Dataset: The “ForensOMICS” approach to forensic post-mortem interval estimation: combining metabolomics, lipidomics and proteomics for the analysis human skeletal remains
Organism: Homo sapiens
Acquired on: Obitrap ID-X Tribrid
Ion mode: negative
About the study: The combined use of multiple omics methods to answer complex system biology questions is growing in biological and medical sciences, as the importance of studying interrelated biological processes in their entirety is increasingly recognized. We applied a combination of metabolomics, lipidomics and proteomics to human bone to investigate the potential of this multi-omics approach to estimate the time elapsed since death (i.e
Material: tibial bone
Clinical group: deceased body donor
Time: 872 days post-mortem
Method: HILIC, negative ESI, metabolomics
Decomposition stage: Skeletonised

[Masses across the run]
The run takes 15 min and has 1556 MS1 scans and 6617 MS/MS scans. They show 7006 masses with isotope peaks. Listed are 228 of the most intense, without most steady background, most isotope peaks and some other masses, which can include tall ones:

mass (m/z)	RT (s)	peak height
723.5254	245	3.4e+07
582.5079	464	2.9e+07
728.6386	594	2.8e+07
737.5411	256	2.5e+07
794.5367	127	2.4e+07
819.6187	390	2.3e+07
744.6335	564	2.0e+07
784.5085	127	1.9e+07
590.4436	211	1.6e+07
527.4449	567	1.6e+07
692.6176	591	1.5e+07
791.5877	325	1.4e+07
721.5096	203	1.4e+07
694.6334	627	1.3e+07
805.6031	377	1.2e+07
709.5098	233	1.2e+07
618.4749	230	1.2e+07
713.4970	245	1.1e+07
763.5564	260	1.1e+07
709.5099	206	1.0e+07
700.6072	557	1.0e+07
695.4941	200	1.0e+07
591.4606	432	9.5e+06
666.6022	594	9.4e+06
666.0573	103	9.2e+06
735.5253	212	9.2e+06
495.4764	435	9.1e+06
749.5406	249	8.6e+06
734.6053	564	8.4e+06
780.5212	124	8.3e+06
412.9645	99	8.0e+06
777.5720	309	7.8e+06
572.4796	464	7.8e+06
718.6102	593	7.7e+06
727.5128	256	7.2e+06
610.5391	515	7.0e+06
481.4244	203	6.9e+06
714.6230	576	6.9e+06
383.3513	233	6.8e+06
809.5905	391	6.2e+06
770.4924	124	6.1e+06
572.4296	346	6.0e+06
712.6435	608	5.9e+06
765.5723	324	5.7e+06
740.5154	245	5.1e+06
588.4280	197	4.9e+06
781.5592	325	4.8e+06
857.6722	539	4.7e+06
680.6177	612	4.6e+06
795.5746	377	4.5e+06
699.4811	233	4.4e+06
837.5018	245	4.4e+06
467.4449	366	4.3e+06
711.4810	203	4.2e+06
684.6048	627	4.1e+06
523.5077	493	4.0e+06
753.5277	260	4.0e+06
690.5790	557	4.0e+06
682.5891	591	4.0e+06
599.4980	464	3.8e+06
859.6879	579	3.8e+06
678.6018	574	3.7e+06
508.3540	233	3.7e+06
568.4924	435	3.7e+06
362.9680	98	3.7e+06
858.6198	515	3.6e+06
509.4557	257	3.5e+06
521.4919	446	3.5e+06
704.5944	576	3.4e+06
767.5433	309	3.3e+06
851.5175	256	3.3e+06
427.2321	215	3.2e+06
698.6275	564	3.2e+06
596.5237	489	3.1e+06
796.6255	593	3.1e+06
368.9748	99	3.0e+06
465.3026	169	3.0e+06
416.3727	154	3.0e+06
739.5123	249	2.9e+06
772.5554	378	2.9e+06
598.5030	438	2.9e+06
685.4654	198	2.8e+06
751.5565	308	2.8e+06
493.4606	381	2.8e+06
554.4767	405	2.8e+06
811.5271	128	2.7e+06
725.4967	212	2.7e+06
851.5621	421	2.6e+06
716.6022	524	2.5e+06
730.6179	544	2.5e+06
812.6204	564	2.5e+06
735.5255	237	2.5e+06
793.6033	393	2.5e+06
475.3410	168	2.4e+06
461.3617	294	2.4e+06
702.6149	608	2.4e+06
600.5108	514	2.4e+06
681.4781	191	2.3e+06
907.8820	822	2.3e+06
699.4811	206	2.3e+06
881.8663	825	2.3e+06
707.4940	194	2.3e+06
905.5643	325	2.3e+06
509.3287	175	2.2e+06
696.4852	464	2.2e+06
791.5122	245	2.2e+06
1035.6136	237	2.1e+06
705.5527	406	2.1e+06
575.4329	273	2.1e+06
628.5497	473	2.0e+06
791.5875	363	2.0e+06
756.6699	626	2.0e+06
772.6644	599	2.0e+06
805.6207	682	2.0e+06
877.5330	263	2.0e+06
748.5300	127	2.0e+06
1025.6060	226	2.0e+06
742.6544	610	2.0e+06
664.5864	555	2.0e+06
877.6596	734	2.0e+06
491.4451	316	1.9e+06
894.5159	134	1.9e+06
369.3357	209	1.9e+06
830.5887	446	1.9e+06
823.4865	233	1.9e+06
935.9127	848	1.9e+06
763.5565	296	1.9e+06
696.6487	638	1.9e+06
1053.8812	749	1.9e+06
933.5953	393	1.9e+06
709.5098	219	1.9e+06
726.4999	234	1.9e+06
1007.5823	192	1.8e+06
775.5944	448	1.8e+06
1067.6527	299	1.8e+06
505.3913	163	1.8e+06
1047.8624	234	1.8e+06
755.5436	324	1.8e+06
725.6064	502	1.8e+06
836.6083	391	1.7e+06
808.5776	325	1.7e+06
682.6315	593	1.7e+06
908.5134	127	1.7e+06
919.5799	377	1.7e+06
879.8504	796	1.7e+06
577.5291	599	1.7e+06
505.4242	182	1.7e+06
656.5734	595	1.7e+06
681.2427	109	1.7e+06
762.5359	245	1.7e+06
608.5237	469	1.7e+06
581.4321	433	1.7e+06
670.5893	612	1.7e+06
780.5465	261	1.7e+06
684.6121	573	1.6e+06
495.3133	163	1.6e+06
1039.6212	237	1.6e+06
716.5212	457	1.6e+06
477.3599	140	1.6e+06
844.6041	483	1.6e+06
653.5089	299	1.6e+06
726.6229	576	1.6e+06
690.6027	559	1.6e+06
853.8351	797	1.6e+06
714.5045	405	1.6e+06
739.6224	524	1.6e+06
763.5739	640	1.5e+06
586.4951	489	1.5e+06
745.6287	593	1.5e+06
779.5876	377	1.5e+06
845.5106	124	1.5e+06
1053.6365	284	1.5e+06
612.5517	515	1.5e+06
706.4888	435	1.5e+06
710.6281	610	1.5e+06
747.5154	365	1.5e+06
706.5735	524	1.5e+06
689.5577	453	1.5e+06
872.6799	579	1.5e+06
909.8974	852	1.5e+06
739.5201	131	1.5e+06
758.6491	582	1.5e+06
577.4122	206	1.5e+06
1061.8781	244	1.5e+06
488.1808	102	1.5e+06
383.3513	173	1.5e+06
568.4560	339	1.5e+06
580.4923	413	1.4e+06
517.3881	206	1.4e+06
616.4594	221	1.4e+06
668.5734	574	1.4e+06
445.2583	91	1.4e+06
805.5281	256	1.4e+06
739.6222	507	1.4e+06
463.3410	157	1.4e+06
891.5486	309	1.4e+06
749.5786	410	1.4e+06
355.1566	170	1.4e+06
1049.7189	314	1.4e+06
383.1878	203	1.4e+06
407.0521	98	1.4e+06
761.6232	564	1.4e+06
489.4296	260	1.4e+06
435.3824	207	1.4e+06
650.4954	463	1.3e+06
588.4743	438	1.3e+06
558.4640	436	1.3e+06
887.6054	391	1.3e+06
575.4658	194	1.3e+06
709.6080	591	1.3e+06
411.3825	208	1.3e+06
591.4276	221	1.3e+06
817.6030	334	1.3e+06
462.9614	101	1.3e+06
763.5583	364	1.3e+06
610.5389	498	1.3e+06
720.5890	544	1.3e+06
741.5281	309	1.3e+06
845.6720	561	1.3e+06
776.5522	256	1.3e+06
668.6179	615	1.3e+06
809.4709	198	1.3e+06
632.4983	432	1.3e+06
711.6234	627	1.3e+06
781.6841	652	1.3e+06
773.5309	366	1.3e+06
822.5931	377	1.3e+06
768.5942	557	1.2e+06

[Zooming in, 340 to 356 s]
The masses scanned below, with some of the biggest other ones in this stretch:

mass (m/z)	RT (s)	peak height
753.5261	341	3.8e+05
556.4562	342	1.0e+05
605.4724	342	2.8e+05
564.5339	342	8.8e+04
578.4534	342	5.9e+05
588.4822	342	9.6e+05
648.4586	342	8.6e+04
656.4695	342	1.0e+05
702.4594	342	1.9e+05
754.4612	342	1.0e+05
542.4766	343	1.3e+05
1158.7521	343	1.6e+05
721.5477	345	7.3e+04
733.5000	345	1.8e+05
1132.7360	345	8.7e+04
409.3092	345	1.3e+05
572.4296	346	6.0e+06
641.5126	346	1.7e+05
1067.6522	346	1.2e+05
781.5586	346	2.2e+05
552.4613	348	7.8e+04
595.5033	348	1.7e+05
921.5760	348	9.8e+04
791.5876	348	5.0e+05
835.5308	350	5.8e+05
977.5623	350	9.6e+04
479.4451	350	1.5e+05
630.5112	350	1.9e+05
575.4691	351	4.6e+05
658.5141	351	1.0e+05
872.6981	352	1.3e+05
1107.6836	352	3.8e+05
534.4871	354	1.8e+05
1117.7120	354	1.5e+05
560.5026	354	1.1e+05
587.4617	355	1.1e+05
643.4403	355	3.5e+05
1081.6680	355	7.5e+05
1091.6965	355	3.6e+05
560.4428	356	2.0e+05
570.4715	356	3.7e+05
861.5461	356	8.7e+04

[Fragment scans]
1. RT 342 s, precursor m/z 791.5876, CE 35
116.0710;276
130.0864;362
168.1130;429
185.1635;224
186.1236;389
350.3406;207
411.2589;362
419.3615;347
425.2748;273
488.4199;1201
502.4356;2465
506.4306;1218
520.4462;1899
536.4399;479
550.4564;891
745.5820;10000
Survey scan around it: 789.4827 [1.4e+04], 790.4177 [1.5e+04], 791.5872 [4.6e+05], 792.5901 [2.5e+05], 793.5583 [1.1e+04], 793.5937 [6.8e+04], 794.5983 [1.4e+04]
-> Ion formula probably C42H84N2O9P-. This scan alone may not settle the call. (p = 0.73).
Peak assignments: 745.5820 C41H82N2O7P-; 550.4564 C30H65NO5P-; 520.4462 C29H63NO4P-; 506.4306 C28H61NO4P-; 502.4356 C29H61NO3P-; 488.4199 C28H59NO3P-

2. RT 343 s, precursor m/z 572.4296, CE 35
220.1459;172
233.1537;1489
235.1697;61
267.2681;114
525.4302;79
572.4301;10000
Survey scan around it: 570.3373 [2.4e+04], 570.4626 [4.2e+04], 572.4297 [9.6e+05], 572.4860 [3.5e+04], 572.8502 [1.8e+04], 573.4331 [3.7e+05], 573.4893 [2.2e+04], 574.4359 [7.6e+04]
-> Ion formula probably C35H58NO5-. (p = 0.52).
Peak assignments: 572.4301 C35H58NO5- (precursor); 267.2681 C18H35O-; 235.1697 C15H23O2-; 233.1537 C15H21O2-; 220.1459 C14H20O2-•

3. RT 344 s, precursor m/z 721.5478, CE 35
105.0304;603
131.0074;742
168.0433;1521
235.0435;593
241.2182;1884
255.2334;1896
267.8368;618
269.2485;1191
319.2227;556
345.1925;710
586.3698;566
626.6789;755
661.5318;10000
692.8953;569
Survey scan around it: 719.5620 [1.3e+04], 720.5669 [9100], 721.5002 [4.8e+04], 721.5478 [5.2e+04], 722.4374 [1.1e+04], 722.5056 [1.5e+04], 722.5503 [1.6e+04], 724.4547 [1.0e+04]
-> Ion formula C38H78N2O8P-; adduct and structure open. This scan alone may not settle the call.

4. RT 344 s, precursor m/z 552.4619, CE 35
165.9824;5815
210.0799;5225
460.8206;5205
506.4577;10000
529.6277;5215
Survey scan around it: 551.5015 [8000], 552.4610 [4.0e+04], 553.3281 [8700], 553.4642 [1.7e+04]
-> Ion formula probably C33H62NO5-. Much of the strong signal is not assigned to this ion.

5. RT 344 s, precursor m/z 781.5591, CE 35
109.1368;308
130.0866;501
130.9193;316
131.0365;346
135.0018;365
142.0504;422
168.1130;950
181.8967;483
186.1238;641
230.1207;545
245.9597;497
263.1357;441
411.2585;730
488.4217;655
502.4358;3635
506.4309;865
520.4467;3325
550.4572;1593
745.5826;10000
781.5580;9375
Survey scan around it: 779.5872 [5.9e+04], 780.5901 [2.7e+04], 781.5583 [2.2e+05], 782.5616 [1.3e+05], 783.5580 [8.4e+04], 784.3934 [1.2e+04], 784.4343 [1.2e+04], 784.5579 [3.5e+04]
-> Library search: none. Formula: undetermined. Precursor loses HCl to 745.5826.

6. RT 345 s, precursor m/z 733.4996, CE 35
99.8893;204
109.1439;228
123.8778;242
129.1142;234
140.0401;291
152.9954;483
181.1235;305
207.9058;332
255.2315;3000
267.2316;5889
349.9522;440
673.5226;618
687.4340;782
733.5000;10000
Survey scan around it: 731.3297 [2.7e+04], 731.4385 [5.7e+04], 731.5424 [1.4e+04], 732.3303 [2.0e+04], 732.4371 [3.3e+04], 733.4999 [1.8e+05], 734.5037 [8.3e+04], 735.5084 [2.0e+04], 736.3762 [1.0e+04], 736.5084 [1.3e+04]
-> Fragments are those of a phosphatidylglycerol (or its isomer BMP). Mass fits PG 16:0_17:1, C39H75O10P, as [M-H]-. Chain lengths come from the fragments; sn-positions and double-bond positions are open.
Peak assignments: 733.5000 C39H74O10P- (precursor); 267.2316 C17H31O2-; 255.2315 C16H31O2-; 152.9954 C3H6O5P-

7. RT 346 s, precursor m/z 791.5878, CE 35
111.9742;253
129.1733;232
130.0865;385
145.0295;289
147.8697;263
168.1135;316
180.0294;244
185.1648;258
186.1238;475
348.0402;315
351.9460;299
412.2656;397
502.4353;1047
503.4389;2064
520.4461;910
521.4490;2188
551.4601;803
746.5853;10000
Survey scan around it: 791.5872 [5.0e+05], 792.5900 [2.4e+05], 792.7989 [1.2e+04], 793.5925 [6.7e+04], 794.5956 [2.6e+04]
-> Ion formula probably C42H84N2O9P-. This scan alone may not settle the call.

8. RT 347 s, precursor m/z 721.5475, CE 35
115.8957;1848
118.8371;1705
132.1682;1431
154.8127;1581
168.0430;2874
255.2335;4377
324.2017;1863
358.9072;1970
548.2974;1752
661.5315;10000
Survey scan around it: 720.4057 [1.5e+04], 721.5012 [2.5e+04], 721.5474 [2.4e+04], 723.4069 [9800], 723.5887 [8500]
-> Ion formula probably C38H78N2O8P-. This scan alone may not settle the call. The spectrum may be mixed.

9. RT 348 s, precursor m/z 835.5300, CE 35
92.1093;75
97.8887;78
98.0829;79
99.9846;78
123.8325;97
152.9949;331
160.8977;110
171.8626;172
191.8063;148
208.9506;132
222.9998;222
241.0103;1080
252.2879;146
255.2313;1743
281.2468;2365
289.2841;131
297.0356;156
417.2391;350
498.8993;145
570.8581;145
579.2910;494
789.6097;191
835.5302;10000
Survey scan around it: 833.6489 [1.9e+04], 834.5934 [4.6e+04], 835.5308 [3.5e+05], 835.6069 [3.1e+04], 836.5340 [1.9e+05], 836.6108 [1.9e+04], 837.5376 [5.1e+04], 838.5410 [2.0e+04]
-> The fragments point to phosphatidylinositol: PI 16:0_18:1, C43H81O13P, [M-H]-.
Peak assignments: 835.5302 C43H80O13P- (precursor); 579.2910 C27H48O11P-; 417.2391 C21H38O6P-; 297.0356 C9H14O9P-; 281.2468 C18H33O2-; 255.2313 C16H31O2-; 241.0103 C6H10O8P-; 222.9998 C6H8O7P-; 152.9949 C3H6O5P-

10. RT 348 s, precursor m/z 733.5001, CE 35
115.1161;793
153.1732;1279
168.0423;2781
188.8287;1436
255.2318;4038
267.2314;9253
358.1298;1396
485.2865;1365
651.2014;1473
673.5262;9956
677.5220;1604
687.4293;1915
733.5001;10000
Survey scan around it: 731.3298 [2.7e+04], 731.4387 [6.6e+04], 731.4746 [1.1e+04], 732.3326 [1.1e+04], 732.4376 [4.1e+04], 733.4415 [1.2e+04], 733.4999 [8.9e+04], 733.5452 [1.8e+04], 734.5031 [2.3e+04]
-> Ion formula probably C39H74O10P-.

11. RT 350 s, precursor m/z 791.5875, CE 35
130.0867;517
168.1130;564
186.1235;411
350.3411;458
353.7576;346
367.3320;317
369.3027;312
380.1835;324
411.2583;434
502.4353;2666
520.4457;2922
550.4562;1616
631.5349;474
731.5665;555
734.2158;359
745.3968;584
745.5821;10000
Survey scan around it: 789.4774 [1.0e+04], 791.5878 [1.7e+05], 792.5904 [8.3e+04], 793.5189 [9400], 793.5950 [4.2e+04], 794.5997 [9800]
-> Ion formula probably C42H84N2O9P-. This scan alone may not settle the call. (p = 0.73).
Peak assignments: 745.5821 C41H82N2O7P-; 731.5665 C40H80N2O7P-; 550.4562 C30H65NO5P-; 520.4457 C29H63NO4P-; 502.4353 C29H61NO3P-; 350.3411 C23H44NO-; 130.0867 C6H12NO2-

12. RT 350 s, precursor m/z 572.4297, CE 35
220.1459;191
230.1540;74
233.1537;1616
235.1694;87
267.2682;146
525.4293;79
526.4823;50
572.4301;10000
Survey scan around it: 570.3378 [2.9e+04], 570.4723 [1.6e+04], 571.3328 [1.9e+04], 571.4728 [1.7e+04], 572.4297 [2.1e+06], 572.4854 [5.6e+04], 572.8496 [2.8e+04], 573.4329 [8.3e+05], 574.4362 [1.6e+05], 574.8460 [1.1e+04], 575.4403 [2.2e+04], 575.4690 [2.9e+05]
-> Ion formula probably C35H58NO5-. (p = 0.52).
Peak assignments: 572.4301 C35H58NO5- (precursor); 267.2682 C18H35O-; 235.1694 C15H23O2-; 233.1537 C15H21O2-; 230.1540 C15H20NO-; 220.1459 C14H20O2-•

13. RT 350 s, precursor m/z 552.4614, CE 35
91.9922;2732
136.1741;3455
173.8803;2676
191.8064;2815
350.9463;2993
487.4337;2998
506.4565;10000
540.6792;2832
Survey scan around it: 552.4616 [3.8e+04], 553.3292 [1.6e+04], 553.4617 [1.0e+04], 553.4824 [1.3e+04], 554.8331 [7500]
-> Ion formula probably C33H62NO5-. Much of the strong signal is not assigned to this ion.

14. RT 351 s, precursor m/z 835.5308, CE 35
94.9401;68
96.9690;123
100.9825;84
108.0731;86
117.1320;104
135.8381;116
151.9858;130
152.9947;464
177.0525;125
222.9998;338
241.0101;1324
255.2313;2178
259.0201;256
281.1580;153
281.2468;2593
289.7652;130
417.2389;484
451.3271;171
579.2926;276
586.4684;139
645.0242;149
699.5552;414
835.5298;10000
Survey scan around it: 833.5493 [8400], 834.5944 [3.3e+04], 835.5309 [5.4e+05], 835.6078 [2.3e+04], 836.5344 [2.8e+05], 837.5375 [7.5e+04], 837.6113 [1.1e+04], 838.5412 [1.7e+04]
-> Fragments are those of a phosphatidylinositol. Mass fits PI 16:0_18:1, C43H81O13P, as [M-H]-. Double-bond positions are not determined.
Peak assignments: 835.5298 C43H80O13P- (precursor); 579.2926 C27H48O11P-; 417.2389 C21H38O6P-; 281.2468 C18H33O2-; 259.0201 C6H12O9P-; 255.2313 C16H31O2-; 241.0101 C6H10O8P-; 222.9998 C6H8O7P-; 152.9947 C3H6O5P-; 96.9690 H2O4P-

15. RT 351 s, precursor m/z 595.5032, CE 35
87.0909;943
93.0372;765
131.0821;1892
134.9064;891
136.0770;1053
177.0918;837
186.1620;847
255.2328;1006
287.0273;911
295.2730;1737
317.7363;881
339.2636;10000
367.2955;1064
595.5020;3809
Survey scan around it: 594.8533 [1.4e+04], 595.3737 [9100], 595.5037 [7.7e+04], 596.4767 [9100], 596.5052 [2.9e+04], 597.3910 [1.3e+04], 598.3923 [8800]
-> [M-H]- of C35H68N2O5; a weak lead is CCCCCCCCCCCCCCCC(=O)OC(CCCCCC)CCCCCCC(=O)NC(CCCN)C(=O)O or something close to it. (p = 0.52). Class: Carboxylic acids and derivatives.
Peak assignments: 595.5020 C35H67N2O5- (precursor); 367.2955 C21H39N2O3-; 339.2636 C19H35N2O3-; 295.2730 C18H35N2O-; 177.0918 C11H13O2-; 136.0770 C8H10NO-; 131.0821 C5H11N2O2-
Chance of each structure for C35H68N2O5 [M-H]-: CCCCCCCCCCCCCCCC(=O)OC(CCCCCC)CCCCCCC(=O)NC(CCCN)C(=O)O, p=28%; CCCCCCCCCCCCCCCC(=O)OC(CCCCCCCCCCC)CC(=O)NC(CCCN)C(=O)O (in silico), p=7%; something else, p=65%

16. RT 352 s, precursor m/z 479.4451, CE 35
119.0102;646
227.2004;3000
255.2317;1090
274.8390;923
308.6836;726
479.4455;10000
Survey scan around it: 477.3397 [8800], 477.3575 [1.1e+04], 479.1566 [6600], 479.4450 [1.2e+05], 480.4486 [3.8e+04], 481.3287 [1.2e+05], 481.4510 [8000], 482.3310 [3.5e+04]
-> Ion formula probably C31H59O3-. (p = 0.85).
Peak assignments: 479.4455 C31H59O3- (precursor); 255.2317 C16H31O2-; 227.2004 C14H27O2-

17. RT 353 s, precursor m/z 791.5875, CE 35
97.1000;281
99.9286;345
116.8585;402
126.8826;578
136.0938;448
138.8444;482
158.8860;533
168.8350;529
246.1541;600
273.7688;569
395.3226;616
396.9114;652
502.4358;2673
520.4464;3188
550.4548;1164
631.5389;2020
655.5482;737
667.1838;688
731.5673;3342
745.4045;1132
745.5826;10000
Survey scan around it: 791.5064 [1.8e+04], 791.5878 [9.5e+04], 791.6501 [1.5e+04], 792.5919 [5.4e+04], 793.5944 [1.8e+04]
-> Ion formula probably C42H84N2O9P-. This scan alone may not settle the call. (p = 0.72).
Peak assignments: 745.5826 C41H82N2O7P-; 731.5673 C40H80N2O7P-; 520.4464 C29H63NO4P-; 502.4358 C29H61NO3P-

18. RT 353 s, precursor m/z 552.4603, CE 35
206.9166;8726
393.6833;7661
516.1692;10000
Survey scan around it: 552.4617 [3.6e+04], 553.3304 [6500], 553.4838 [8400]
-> Ion formula probably C33H62NO5-. This scan alone may not settle the call. Much of the strong signal is not assigned to this ion.

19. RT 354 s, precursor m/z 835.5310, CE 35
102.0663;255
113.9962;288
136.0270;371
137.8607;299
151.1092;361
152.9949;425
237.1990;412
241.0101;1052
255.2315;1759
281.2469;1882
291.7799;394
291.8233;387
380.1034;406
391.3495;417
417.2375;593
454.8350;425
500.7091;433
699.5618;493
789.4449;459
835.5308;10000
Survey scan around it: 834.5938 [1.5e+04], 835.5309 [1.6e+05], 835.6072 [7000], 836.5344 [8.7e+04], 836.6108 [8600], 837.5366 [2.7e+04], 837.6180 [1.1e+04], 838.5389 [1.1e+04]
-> Fragments are those of a phosphatidylinositol. Mass fits PI 16:0_18:1, C43H81O13P, as [M-H]-.
Peak assignments: 835.5308 C43H80O13P- (precursor); 281.2469 C18H33O2-; 255.2315 C16H31O2-; 241.0101 C6H10O8P-; 152.9949 C3H6O5P-; 113.9962 C4H2O4-•

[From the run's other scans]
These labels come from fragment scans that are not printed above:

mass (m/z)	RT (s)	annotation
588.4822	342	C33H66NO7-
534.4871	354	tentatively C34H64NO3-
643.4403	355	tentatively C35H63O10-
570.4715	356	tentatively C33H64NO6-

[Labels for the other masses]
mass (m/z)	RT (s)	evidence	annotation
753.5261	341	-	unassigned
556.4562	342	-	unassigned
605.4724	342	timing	probably [M+NO3]- of the molecule that gives 588.4822 (C32H65NO5)
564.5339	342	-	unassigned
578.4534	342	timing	probably [M+Cl]- of the molecule that gives 588.4822 (C32H65NO5)
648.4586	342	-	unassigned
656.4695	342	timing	probably [M+HCOO+HCOONa]- of the molecule that gives 588.4822 (C32H65NO5)
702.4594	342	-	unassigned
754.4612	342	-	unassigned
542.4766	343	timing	probably [M-H]- of the molecule that gives 588.4822 (C32H65NO5)
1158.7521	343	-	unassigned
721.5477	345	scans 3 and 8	probably C38H78N2O8P-
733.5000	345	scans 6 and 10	PG 16:0_17:1 or its isomer BMP, C39H75O10P [M-H]-
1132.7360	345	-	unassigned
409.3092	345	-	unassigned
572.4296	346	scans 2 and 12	tentatively C35H58NO5-
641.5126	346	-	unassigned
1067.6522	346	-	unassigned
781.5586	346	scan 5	unassigned
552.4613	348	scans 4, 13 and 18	tentatively C33H62NO5- (the spectrum may be mixed)
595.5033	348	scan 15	tentatively CCCCCCCCCCCCCCCC(=O)OC(CCCCCC)CCCCCCC(=O)NC(CCCN)C(=O)O or an isomer, C35H68N2O5 [M-H]-
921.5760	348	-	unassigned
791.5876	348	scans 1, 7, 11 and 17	tentatively C42H84N2O9P-
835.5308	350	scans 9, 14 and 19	PI 16:0_18:1, C43H81O13P [M-H]-
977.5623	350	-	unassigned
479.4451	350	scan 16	tentatively C31H59O3-
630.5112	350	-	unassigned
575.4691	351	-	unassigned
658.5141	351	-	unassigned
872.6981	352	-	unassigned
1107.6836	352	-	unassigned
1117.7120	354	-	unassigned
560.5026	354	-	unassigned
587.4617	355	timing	probably [M+NO3]- of the molecule that gives 570.4715 (tentatively C32H63NO4)
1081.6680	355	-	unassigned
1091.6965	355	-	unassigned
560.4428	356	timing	probably [M+Cl]- of the molecule that gives 570.4715 (tentatively C32H63NO4)
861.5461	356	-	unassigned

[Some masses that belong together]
- At 342 s, 5 masses probably come from one molecule, C32H65NO5: 588.4822 [M+HCOO]-, 542.4766 [M-H]-, 578.4534 [M+Cl]-, 605.4724 [M+NO3]- and 656.4695 [M+HCOO+HCOONa]-.
- At 356 s, 3 masses probably come from one molecule, C32H63NO4: 570.4715 [M+HCOO]-, 560.4428 [M+Cl]- and 587.4617 [M+NO3]-.